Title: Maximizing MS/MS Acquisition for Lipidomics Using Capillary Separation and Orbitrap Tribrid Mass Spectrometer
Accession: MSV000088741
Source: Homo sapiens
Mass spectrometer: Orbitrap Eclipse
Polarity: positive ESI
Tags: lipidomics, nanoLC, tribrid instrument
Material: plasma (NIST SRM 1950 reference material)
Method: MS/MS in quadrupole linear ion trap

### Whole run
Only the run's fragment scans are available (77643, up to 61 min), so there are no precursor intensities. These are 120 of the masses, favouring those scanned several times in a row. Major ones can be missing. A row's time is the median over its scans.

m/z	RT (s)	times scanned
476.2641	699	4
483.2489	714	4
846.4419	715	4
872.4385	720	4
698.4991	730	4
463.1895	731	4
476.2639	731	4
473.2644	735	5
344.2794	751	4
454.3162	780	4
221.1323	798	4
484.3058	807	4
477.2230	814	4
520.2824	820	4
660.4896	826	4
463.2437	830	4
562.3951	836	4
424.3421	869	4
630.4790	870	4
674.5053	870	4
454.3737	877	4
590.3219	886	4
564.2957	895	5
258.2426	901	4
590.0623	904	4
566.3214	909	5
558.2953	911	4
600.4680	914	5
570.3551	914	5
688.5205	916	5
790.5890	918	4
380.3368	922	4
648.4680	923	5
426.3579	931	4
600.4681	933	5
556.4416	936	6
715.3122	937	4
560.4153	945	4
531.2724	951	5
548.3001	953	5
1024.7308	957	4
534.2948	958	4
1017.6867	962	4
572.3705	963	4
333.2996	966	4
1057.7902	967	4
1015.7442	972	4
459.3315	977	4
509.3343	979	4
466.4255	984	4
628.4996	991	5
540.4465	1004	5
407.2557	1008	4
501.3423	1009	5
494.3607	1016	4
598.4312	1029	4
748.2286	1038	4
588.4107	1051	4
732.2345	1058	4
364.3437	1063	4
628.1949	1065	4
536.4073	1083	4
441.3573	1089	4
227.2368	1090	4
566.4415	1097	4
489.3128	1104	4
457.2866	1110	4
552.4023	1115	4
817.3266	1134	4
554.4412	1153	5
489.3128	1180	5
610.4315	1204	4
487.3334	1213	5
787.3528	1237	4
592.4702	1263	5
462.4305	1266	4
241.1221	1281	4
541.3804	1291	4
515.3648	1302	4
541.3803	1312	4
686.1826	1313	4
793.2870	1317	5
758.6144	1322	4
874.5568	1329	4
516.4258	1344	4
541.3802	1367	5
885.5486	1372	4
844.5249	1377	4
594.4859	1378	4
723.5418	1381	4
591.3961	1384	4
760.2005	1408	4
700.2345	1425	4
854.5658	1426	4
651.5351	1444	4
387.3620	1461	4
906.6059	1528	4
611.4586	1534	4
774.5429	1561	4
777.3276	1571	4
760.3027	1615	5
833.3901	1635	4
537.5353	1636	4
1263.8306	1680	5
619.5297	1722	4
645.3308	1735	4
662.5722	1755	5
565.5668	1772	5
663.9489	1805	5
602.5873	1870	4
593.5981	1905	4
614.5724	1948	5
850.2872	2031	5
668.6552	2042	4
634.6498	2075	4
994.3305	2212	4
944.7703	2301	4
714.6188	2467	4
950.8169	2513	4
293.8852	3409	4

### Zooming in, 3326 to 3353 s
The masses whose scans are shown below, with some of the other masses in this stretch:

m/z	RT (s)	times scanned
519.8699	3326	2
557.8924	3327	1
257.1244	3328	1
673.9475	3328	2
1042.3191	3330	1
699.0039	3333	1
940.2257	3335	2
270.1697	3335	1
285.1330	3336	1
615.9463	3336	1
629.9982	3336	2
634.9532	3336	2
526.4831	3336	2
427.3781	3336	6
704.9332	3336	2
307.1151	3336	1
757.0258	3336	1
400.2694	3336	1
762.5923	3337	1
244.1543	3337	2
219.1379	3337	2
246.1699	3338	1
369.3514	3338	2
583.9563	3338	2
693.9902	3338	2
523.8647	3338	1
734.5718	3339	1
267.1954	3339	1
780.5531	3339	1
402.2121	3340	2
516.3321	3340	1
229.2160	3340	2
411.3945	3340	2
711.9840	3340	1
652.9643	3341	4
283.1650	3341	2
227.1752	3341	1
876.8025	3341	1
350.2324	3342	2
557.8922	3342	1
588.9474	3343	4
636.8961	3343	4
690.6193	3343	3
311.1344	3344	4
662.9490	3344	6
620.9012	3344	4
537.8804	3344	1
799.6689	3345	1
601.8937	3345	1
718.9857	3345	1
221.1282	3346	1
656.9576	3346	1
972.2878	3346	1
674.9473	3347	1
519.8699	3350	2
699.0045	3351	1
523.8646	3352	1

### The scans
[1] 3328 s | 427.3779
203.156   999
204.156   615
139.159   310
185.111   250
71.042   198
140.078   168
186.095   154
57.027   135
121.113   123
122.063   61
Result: Composition C26H51O4+; not identified further. A better scan would help confirm this. Much of the strong signal is not assigned to this ion.

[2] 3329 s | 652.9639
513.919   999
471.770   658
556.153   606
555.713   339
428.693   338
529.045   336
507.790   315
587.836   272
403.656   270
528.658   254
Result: Likely inorganic or metal-containing ion. (p = 0.65)

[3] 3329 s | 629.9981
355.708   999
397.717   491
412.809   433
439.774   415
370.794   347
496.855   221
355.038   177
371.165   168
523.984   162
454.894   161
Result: Likely inorganic or metal-containing ion. (p = 0.65)

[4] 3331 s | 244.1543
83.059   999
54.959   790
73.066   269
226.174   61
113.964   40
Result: Best ion formula, uncertain: C12H22NO4+.

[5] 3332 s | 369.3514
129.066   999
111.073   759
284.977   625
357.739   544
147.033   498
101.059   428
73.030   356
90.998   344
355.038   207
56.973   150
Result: Best ion formula, uncertain: C27H45+. Possibly formed in the source. Much of the strong signal is not assigned to this ion.

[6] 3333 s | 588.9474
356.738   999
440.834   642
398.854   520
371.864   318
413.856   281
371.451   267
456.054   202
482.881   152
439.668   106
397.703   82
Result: Likely inorganic or metal-containing ion. (p = 0.65)

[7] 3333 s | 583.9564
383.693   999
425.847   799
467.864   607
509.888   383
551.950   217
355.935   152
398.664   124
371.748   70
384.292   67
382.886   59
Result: Likely inorganic or metal-containing ion. (p = 0.65)

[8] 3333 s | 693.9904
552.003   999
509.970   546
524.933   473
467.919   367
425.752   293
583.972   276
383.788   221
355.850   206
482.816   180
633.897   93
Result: Likely inorganic or metal-containing ion. (p = 0.65)

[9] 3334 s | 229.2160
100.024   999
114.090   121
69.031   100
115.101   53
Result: Best ion formula, uncertain: C14H29O2+. Much of the strong signal is not assigned to this ion.

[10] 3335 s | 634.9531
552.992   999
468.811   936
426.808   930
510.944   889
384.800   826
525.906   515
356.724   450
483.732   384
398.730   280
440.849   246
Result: Likely inorganic or metal-containing ion. (p = 0.65)

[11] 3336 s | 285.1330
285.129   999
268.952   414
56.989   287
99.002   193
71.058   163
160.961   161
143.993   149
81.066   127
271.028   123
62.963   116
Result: No confident formula. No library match.

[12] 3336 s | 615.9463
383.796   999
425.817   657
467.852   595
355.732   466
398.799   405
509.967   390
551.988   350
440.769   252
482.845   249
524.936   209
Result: Likely inorganic or metal-containing ion. (p = 0.65)

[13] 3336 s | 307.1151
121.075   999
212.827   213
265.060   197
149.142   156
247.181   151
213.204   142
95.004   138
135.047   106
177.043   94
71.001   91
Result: Best ion formula, uncertain: C14H20NaO6+. Another ion of the same compound would help confirm this. Much of the strong signal is not assigned to this ion.

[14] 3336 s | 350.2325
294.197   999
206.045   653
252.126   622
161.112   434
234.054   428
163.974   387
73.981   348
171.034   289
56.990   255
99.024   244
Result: Best ion formula, uncertain: C20H32NO4+. Much of the strong signal is not assigned to this ion.

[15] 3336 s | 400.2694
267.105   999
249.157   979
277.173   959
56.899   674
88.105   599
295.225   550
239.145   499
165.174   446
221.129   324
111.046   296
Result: Best ion formula, uncertain: C21H38NO6+. Much of the strong signal is not assigned to this ion.

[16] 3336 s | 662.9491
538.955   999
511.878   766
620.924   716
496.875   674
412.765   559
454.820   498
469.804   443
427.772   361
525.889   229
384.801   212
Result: Likely inorganic or metal-containing ion. (p = 0.65)

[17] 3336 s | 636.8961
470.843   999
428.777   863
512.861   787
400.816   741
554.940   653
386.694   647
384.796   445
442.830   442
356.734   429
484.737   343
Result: Likely inorganic or metal-containing ion. (p = 0.65)

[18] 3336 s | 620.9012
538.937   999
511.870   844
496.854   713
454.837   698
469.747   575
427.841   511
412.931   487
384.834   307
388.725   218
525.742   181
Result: Likely inorganic or metal-containing ion. (p = 0.65)

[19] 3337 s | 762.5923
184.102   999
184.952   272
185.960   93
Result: Best ion formula, uncertain: C42H83NO8P+. What was isolated is the M+2 isotope of that ion.

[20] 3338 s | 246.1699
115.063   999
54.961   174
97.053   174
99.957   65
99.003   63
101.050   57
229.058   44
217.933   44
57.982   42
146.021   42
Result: Composition C12H24NO4+; not identified further. (p = 0.96)

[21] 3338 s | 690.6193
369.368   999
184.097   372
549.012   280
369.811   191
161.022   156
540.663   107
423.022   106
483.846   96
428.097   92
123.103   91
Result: Best ion formula, uncertain: C47H80NO2+. A better scan would help confirm this. Much of the strong signal is not assigned to this ion.

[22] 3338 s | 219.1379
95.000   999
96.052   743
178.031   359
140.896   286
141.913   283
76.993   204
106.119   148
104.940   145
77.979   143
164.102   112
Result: Best ion formula, uncertain: C14H19O2+. A better scan would help confirm this. Much of the strong signal is not assigned to this ion.

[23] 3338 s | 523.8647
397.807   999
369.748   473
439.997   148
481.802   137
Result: Likely inorganic or metal-containing ion. (p = 0.65)

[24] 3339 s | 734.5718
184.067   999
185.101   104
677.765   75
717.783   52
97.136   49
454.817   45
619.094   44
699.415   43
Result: Best ion formula, uncertain: C40H81NO8P+. Much of the strong signal is not assigned to this ion.

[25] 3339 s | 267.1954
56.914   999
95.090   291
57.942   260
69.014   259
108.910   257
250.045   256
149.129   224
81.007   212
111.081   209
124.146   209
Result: Best ion formula, uncertain: C16H27O3+. The call may need more than this one scan. Much of the strong signal is not assigned to this ion.

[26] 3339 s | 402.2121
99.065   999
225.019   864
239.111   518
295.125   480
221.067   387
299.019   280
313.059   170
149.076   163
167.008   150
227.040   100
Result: Likely siloxane background ion. A better scan would help confirm this. (p = 0.93)

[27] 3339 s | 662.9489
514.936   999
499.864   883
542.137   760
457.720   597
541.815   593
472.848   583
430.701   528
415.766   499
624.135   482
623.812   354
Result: Likely inorganic or metal-containing ion. (p = 0.65)

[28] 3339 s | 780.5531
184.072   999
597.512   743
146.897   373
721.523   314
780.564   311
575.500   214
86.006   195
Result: PC 36:5, C44H78NO8P, [M+H]+; phosphatidylcholine by its class-specific fragments.
Peaks: 575.500 = C37H67O4+; 184.072 = C5H15NO4P+

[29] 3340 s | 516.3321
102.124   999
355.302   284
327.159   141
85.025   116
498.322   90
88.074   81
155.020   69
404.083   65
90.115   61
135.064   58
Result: Best ion formula, uncertain: C30H46NO6+. Much of the strong signal is not assigned to this ion.

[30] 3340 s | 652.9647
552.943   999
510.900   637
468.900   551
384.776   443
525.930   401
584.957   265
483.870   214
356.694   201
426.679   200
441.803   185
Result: Likely inorganic or metal-containing ion. (p = 0.65)

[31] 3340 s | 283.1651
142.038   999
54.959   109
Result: Best ion formula, uncertain: C14H23N2O4+. A better scan would help confirm this.

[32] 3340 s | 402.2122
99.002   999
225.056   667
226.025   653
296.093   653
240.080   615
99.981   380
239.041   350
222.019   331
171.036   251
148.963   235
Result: Likely siloxane background ion. A better scan would help confirm this. (p = 0.93)

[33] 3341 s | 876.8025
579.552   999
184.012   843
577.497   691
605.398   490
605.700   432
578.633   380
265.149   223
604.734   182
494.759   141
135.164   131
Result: Best ion formula, uncertain: C55H106NO6+. Much of the strong signal is not assigned to this ion.

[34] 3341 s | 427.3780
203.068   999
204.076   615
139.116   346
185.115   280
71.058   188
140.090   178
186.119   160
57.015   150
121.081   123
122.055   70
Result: Best ion formula, uncertain: C26H51O4+. Much of the strong signal is not assigned to this ion.

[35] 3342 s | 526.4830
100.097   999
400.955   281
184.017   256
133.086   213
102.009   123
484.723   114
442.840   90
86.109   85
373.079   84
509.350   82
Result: Best ion formula, uncertain: C32H64NO4+.

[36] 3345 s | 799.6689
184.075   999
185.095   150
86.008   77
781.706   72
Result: [M+H]+ of SM 41:2;O2, C46H91N2O6P. (p = 0.91).
Peaks: 185.095 = C13H13O+; 184.075 = C12H10NO+

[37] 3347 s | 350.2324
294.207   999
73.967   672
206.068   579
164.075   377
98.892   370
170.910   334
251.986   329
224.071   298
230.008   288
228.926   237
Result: Composition C20H32NO4+; not identified further. Much of the strong signal is not assigned to this ion.

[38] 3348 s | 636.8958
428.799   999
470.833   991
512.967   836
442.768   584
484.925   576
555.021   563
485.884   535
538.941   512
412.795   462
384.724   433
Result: Likely inorganic or metal-containing ion. (p = 0.65)

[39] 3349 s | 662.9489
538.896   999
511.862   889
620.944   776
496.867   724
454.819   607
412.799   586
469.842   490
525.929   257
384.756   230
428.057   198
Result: Likely inorganic or metal-containing ion. (p = 0.65)

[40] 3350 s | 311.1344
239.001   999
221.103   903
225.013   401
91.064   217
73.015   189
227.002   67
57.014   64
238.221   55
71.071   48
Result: Likely siloxane background ion. A better scan would help confirm this. (p = 0.93)

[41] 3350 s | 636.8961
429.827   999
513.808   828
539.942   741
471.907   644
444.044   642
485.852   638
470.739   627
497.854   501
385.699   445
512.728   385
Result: Likely inorganic or metal-containing ion. (p = 0.65)

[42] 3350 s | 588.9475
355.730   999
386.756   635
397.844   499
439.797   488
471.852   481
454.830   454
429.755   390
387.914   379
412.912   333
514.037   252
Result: Likely inorganic or metal-containing ion. (p = 0.65)

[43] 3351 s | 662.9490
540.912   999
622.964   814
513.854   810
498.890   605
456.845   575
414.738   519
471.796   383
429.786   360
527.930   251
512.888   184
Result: Likely inorganic or metal-containing ion. (p = 0.65)

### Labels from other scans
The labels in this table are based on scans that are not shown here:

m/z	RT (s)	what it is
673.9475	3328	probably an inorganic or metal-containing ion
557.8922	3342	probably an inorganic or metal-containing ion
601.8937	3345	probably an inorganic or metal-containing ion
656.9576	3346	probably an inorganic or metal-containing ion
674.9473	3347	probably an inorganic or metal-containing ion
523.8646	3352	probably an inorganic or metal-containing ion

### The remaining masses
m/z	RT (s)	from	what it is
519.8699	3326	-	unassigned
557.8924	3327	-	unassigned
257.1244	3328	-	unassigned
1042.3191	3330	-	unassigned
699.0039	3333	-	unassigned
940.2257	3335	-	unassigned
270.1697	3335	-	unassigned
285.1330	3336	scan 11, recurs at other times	unassigned (perhaps background, or a peak's tail)
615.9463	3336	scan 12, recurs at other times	probably an inorganic or metal-containing ion (perhaps background, or a peak's tail)
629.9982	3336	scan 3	probably an inorganic or metal-containing ion
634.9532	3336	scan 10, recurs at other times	probably an inorganic or metal-containing ion (perhaps background, or a peak's tail)
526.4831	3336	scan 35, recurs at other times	tentatively C32H64NO4+ (perhaps background, or a peak's tail)
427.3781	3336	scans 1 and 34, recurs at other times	probably C26H51O4+ (the spectrum may be mixed) (perhaps background, or a peak's tail)
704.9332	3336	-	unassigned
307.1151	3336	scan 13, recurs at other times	tentatively C14H20NaO6+ (the spectrum may be mixed) (perhaps background, or a peak's tail)
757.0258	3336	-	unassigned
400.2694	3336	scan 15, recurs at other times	tentatively C21H38NO6+ (the spectrum may be mixed) (perhaps background, or a peak's tail)
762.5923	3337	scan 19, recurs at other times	perhaps an isotope peak of C42H83NO8P+ (perhaps background, or a peak's tail)
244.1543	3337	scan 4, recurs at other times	tentatively C12H22NO4+ (perhaps background, or a peak's tail)
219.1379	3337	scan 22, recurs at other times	tentatively C14H19O2+ (the spectrum may be mixed) (perhaps background, or a peak's tail)
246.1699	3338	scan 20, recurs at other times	C12H24NO4+ (perhaps background, or a peak's tail)
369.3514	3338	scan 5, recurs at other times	tentatively C27H45+ (the spectrum may be mixed) (perhaps background, or a peak's tail)
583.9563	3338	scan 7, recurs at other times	probably an inorganic or metal-containing ion (perhaps background, or a peak's tail)
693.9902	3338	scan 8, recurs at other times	probably an inorganic or metal-containing ion (perhaps background, or a peak's tail)
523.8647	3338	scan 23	probably an inorganic or metal-containing ion
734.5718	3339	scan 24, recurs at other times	tentatively C40H81NO8P+ (the spectrum may be mixed) (perhaps background, or a peak's tail)
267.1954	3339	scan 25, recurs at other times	tentatively C16H27O3+ (the spectrum may be mixed) (perhaps background, or a peak's tail)
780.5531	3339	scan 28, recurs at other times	PC 36:5, C44H78NO8P [M+H]+ (perhaps background, or a peak's tail)
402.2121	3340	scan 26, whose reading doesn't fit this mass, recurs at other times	unassigned (perhaps background, or a peak's tail)
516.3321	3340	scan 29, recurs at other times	tentatively C30H46NO6+ (the spectrum may be mixed) (perhaps background, or a peak's tail)
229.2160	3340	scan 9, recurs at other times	tentatively C14H29O2+ (the spectrum may be mixed) (perhaps background, or a peak's tail)
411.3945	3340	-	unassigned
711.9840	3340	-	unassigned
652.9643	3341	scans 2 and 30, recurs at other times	probably an inorganic or metal-containing ion (perhaps background, or a peak's tail)
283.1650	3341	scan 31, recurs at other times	tentatively C14H23N2O4+ (perhaps background, or a peak's tail)
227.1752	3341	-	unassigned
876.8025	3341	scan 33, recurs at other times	tentatively C55H106NO6+ (the spectrum may be mixed) (perhaps background, or a peak's tail)
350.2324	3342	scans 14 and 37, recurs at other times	tentatively C20H32NO4+ (the spectrum may be mixed) (perhaps background, or a peak's tail)
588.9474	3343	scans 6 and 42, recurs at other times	probably an inorganic or metal-containing ion (perhaps background, or a peak's tail)
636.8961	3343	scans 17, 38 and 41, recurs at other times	probably an inorganic or metal-containing ion (perhaps background, or a peak's tail)
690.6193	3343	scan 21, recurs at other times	tentatively C47H80NO2+ (the spectrum may be mixed) (perhaps background, or a peak's tail)
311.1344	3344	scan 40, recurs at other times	probably a siloxane background ion (perhaps background, or a peak's tail)
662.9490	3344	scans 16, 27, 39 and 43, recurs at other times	probably an inorganic or metal-containing ion (perhaps background, or a peak's tail)
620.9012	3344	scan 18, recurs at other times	probably an inorganic or metal-containing ion (perhaps background, or a peak's tail)
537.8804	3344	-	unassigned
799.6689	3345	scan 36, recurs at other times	SM 41:2;O2, C46H91N2O6P [M+H]+ (perhaps background, or a peak's tail)
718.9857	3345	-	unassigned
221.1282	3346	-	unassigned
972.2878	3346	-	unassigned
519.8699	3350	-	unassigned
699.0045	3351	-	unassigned